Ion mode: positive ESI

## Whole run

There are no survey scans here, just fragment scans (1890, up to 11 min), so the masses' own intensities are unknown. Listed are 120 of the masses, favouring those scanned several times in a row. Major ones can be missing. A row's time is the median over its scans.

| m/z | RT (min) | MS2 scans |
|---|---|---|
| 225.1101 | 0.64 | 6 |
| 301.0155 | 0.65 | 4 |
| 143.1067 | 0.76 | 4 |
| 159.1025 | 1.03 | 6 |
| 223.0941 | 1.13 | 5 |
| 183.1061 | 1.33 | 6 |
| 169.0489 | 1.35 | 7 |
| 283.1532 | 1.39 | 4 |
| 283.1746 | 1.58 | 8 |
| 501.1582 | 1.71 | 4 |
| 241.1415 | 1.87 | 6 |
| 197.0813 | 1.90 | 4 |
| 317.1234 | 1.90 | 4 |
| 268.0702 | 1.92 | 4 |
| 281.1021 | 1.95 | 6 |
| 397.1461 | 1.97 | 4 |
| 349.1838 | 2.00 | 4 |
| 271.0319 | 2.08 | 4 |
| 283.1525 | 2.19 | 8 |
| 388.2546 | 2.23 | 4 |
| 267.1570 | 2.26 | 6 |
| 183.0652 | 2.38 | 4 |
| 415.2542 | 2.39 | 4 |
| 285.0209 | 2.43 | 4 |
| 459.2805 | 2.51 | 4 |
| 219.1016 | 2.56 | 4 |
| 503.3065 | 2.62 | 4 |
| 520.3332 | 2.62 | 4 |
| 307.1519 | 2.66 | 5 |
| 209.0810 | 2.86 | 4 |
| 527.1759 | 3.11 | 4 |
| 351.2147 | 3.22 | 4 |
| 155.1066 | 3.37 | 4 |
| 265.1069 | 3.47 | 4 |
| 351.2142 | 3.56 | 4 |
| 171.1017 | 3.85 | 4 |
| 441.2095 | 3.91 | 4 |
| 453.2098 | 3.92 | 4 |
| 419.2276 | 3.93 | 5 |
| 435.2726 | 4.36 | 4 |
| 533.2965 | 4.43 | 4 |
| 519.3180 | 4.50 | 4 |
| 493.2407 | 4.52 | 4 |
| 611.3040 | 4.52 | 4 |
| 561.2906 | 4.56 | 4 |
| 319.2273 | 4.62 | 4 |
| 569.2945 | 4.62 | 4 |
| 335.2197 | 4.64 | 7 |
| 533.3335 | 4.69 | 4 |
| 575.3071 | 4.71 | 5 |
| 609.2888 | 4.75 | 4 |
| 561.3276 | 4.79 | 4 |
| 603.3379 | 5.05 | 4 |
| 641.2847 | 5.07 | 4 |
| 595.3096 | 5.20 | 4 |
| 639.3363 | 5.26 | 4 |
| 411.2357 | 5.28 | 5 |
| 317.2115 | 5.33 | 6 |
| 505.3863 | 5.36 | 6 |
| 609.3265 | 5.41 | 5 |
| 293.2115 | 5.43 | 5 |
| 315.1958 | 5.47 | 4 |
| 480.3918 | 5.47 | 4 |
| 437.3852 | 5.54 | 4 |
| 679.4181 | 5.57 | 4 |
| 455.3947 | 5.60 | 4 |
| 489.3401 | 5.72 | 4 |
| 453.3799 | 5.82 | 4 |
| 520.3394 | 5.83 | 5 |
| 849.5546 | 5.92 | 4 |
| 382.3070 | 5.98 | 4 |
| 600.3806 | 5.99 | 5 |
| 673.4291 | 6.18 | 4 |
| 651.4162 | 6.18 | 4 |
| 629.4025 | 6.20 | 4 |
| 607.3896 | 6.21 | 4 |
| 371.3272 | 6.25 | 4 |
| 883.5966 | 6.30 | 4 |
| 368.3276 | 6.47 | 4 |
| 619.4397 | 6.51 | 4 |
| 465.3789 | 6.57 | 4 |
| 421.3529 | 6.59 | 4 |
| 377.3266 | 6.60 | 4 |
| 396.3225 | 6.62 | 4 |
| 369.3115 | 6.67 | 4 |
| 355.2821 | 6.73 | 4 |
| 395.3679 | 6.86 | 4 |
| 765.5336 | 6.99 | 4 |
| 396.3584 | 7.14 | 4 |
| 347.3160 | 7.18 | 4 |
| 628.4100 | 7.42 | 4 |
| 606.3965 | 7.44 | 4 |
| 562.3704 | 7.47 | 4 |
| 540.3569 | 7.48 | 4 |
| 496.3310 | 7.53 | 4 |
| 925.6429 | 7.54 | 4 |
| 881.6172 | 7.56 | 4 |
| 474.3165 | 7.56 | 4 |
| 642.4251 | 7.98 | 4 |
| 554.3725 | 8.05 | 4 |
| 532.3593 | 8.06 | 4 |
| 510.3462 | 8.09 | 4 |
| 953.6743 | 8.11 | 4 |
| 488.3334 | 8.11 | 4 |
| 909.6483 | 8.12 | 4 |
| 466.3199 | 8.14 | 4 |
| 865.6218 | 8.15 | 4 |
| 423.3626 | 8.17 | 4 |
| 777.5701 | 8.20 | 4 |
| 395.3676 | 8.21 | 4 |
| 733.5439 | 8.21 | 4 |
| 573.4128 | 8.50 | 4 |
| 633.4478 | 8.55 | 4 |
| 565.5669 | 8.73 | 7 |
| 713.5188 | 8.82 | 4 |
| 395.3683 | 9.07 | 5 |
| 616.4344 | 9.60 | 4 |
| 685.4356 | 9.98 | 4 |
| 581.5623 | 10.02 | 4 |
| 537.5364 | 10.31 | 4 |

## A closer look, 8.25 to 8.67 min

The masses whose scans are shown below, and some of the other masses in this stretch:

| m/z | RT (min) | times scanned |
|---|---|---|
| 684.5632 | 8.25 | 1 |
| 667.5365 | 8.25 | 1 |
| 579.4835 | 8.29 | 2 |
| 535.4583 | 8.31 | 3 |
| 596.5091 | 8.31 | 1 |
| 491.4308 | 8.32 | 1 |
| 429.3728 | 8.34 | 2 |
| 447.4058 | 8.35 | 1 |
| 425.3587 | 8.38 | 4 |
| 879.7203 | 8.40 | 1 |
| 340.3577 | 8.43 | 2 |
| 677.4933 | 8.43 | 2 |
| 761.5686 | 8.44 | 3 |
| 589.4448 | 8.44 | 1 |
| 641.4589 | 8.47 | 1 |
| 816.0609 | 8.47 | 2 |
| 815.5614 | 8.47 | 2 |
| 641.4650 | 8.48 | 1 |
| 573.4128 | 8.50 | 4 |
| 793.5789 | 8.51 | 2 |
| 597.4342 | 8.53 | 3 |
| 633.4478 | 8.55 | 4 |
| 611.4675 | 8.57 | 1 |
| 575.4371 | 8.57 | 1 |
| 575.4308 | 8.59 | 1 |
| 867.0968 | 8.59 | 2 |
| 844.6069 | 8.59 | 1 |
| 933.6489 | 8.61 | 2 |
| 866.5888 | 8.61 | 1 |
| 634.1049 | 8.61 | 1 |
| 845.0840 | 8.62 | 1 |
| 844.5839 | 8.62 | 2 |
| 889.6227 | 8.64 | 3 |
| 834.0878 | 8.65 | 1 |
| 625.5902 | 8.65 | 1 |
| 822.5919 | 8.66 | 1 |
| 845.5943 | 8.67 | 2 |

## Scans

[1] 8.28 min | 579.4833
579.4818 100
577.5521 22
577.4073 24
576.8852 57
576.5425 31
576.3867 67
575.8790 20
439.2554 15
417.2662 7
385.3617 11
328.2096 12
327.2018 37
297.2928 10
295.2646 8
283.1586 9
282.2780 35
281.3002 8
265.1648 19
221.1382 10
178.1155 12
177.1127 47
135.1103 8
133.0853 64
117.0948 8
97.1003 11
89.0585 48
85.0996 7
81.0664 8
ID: Composition C32H67O8+; not identified further. A better scan would help confirm this.

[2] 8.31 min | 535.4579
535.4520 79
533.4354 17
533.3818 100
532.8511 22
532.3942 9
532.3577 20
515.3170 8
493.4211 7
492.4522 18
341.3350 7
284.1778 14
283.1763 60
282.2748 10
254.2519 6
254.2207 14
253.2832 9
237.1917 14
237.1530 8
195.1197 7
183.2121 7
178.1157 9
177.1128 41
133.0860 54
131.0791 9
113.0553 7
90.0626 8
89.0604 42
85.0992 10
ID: Neutral losses: HNCO to 492.4522. Fragments with one fitting formula: 133.0860 C6H13O3+. Possible markers: 133.0860 (polyethylene glycol unit).

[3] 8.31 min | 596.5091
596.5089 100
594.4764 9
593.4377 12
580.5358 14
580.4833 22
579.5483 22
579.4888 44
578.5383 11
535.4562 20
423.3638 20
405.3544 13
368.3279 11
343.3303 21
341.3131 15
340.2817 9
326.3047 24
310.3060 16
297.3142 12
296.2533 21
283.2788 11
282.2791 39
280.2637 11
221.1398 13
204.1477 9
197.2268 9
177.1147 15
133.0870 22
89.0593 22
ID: Ion formula probably C32H70NO8+. A better scan would help confirm this.

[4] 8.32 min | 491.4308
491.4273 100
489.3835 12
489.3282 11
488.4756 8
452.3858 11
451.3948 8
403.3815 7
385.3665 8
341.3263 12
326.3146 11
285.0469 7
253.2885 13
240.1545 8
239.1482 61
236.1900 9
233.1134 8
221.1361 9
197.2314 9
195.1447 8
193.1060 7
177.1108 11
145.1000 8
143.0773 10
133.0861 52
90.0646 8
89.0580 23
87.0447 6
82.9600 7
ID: Fragments: 385.3665 C24H49O3+, 253.2885 C18H37+, 239.1482 C10H23O6+, 145.1000 C11H13+. Likely formula C28H58O6 ([M+H]+, ion C28H59O6+).

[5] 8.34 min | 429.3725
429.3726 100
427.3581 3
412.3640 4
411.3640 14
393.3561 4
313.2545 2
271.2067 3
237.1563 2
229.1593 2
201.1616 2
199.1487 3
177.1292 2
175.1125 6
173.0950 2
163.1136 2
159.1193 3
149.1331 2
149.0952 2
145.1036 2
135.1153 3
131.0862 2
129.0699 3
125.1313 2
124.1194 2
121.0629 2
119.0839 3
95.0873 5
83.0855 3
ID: Composition C29H49O2+; not identified further.

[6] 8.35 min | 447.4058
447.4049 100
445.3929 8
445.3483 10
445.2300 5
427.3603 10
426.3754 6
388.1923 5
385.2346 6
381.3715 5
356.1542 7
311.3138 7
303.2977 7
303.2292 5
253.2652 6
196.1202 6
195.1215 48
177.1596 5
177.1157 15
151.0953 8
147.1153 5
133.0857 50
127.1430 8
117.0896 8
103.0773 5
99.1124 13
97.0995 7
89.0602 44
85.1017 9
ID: Likely formula C26H54O5 ([M+H]+, ion C26H55O5+). A better scan would help confirm this. Estimated probability 0.76.
Possible structures for C26H54O5 [M+H]+ (probability):
- 2-[2-[2-(2-octadecoxyethoxy)ethoxy]ethoxy]ethanol, CCCCCCCCCCCCCCCCCCOCCOCCOCCOCCO: 0.28
- 1-[2-[2-[2-(2-octoxyethoxy)ethoxy]ethoxy]ethoxy]decane, CCCCCCCCCCOCCOCCOCCOCCOCCCCCCCC: 0.04
- 1-[2-[2-[2-(2-hexoxyethoxy)ethoxy]ethoxy]ethoxy]dodecane, CCCCCCCCCCCCOCCOCCOCCOCCOCCCCCC: 0.04
- 1-[2-[2-[2-(2-pentoxyethoxy)ethoxy]ethoxy]ethoxy]tridecane, CCCCCCCCCCCCCOCCOCCOCCOCCOCCCCC: 0.04
- none of these: 0.60

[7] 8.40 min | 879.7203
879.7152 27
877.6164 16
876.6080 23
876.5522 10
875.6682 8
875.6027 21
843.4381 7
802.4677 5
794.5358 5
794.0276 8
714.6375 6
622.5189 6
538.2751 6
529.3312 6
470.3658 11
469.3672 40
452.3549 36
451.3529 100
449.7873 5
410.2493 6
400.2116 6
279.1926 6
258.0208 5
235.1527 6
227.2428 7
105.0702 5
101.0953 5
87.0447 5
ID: Ion formula probably C58H96NaO4+. A better scan would help confirm this. Estimated probability 0.87.

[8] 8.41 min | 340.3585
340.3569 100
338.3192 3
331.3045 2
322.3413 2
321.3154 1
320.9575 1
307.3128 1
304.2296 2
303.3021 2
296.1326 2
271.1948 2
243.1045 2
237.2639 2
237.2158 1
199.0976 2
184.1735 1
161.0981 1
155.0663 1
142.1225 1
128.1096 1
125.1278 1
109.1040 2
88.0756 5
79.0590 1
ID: Ion formula probably C22H46NO+. A better scan would help confirm this.

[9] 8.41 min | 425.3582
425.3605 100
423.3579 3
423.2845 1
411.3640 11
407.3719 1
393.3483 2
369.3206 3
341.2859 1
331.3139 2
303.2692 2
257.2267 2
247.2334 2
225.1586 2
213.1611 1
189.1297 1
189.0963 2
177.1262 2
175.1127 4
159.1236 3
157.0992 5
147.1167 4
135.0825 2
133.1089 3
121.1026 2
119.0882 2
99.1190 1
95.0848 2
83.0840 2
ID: Ion formula probably C24H50NaO4+. Another ion of the same compound would help confirm this.

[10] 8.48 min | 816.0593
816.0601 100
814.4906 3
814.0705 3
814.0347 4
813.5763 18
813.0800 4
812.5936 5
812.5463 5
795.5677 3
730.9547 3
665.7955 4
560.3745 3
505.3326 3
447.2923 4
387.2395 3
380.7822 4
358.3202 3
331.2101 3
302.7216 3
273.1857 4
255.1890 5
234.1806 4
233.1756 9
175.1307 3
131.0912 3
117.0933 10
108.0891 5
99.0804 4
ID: Fragments with one fitting formula: 99.0804 C6H11O+.

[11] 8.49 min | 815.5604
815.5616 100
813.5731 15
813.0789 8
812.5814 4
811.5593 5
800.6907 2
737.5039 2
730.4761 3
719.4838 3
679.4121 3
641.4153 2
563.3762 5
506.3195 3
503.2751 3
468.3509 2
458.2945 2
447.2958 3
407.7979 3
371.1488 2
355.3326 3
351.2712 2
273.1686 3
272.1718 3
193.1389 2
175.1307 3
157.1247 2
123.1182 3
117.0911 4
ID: Ion formula probably C42H82NNaO10P+. What was isolated is the M+1 isotope of that ion.

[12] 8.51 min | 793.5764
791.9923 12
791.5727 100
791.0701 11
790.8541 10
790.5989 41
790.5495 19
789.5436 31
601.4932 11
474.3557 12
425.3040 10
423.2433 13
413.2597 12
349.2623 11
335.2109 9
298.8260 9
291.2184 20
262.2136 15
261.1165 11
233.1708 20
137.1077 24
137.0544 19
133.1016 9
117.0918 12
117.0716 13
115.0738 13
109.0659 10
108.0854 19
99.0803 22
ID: Fragments with one fitting formula: 137.1077 C8H13N2+, 133.1016 C10H13+, 99.0803 C6H11O+.

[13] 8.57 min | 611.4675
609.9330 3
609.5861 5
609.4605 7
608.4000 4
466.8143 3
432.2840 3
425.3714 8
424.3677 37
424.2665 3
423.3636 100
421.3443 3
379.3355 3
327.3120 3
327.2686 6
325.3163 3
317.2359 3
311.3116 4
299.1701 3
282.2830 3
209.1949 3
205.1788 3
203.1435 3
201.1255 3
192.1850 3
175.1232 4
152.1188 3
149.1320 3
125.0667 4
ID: Likely formula C39H62O5 ([M+H]+, ion C39H63O5+).

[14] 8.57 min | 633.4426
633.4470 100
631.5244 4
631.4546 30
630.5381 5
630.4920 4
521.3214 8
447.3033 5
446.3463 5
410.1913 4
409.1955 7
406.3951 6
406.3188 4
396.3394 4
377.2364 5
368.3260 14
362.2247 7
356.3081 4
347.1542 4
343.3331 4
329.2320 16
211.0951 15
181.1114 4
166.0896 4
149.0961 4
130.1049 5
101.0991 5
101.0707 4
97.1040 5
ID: Comes out with scan 13, and the two masses fit one molecule, C39H62O5, as [M+H]+ there and [M+Na]+ here. From this scan alone: Fragments with one fitting formula: 149.0961 C10H13O+, 101.0707 C4H9N2O+.

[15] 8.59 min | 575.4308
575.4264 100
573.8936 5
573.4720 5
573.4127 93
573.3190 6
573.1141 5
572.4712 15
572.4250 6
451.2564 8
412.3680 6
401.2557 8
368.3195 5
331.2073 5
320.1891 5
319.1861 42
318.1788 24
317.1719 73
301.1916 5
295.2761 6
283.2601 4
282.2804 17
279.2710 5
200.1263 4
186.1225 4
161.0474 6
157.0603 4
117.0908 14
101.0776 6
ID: Ion formula probably C35H59O6+.

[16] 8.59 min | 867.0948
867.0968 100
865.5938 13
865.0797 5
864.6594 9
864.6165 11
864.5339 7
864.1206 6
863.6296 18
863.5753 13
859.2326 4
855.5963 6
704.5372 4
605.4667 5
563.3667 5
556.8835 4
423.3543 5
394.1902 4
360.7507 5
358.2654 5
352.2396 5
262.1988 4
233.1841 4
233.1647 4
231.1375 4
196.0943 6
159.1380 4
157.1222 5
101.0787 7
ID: Fragments with one fitting formula: 159.1380 C9H19O2+, 157.1222 C9H17O2+.

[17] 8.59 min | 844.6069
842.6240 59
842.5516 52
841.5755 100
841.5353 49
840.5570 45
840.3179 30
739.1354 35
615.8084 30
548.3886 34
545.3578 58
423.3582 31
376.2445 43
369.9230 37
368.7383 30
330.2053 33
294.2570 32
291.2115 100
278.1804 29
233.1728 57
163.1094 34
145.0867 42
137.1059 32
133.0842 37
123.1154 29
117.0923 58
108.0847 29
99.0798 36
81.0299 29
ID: Ion formula probably C46H87NO10P+.

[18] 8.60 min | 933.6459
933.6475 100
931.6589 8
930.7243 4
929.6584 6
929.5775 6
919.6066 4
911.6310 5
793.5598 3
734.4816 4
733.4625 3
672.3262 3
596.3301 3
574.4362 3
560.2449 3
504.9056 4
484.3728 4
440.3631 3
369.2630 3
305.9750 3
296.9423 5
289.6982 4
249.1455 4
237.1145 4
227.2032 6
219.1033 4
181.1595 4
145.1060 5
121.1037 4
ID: Ion formula probably C48H94NaO15+. Another ion of the same compound would help confirm this.

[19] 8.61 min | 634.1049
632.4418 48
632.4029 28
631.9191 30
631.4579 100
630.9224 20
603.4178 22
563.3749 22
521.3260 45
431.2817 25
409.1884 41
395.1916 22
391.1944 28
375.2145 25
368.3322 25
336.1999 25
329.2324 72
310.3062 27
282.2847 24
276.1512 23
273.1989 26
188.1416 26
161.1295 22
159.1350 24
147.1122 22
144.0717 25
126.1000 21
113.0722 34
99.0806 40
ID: Fragments with one fitting formula: 147.1122 C6H15N2O2+, 99.0806 C6H11O+.

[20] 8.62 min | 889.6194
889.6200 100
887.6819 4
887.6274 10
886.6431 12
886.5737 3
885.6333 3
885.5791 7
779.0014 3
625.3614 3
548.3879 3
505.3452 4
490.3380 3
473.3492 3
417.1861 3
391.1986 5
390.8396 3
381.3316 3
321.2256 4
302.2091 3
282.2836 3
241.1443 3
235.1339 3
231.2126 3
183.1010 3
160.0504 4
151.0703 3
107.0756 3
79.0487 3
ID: Ion formula probably C46H90NaO14+. A better scan would help confirm this.

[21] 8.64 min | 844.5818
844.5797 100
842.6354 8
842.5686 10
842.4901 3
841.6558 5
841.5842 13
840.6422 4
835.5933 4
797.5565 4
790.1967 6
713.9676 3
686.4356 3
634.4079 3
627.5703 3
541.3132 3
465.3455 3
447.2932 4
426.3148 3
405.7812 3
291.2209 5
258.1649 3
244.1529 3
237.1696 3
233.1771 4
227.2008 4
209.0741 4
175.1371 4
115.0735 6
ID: Ion formula probably C47H84NNaO8P+. Another ion of the same compound would help confirm this.

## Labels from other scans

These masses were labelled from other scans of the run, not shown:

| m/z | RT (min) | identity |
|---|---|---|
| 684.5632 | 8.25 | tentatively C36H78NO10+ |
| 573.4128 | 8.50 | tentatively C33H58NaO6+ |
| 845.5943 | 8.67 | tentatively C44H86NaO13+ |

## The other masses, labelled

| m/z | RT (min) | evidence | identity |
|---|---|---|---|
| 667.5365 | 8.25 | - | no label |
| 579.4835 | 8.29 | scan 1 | probably C32H67O8+ |
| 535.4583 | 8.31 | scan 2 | no label |
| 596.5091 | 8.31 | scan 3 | tentatively C32H70NO8+ |
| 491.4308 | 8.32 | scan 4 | probably C28H58O6 [M+H]+ |
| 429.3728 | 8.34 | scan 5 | probably C29H49O2+ |
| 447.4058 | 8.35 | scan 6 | probably C26H54O5 [M+H]+ |
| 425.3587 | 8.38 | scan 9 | tentatively C24H50NaO4+ |
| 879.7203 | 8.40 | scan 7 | tentatively C58H96NaO4+ |
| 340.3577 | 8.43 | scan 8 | tentatively C22H46NO+ |
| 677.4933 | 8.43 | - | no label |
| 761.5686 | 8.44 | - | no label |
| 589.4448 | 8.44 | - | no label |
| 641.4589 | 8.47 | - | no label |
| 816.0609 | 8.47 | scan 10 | no label |
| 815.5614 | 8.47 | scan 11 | perhaps an isotope peak of C42H82NNaO10P+ |
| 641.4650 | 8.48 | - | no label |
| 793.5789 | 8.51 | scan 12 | no label |
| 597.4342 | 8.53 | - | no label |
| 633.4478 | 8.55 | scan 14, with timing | probably [M+Na]+ of the molecule that gives 611.4675 (C39H62O5) |
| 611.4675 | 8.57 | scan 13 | probably C39H62O5 [M+H]+ |
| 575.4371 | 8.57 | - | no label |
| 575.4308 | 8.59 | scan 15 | tentatively C35H59O6+ |
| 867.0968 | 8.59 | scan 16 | no label |
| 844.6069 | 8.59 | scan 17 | tentatively C46H87NO10P+ |
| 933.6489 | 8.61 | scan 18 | tentatively C48H94NaO15+ |
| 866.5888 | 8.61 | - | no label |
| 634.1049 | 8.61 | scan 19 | no label |
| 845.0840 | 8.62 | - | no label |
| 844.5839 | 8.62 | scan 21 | tentatively C47H84NNaO8P+ |
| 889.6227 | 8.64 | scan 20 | tentatively C46H90NaO14+ |
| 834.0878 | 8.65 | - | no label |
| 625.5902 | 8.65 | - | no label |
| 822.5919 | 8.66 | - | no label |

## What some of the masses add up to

- At 8.57 min, 2 masses probably come from one molecule, C39H62O5: 611.4675 [M+H]+ and 633.4478 [M+Na]+.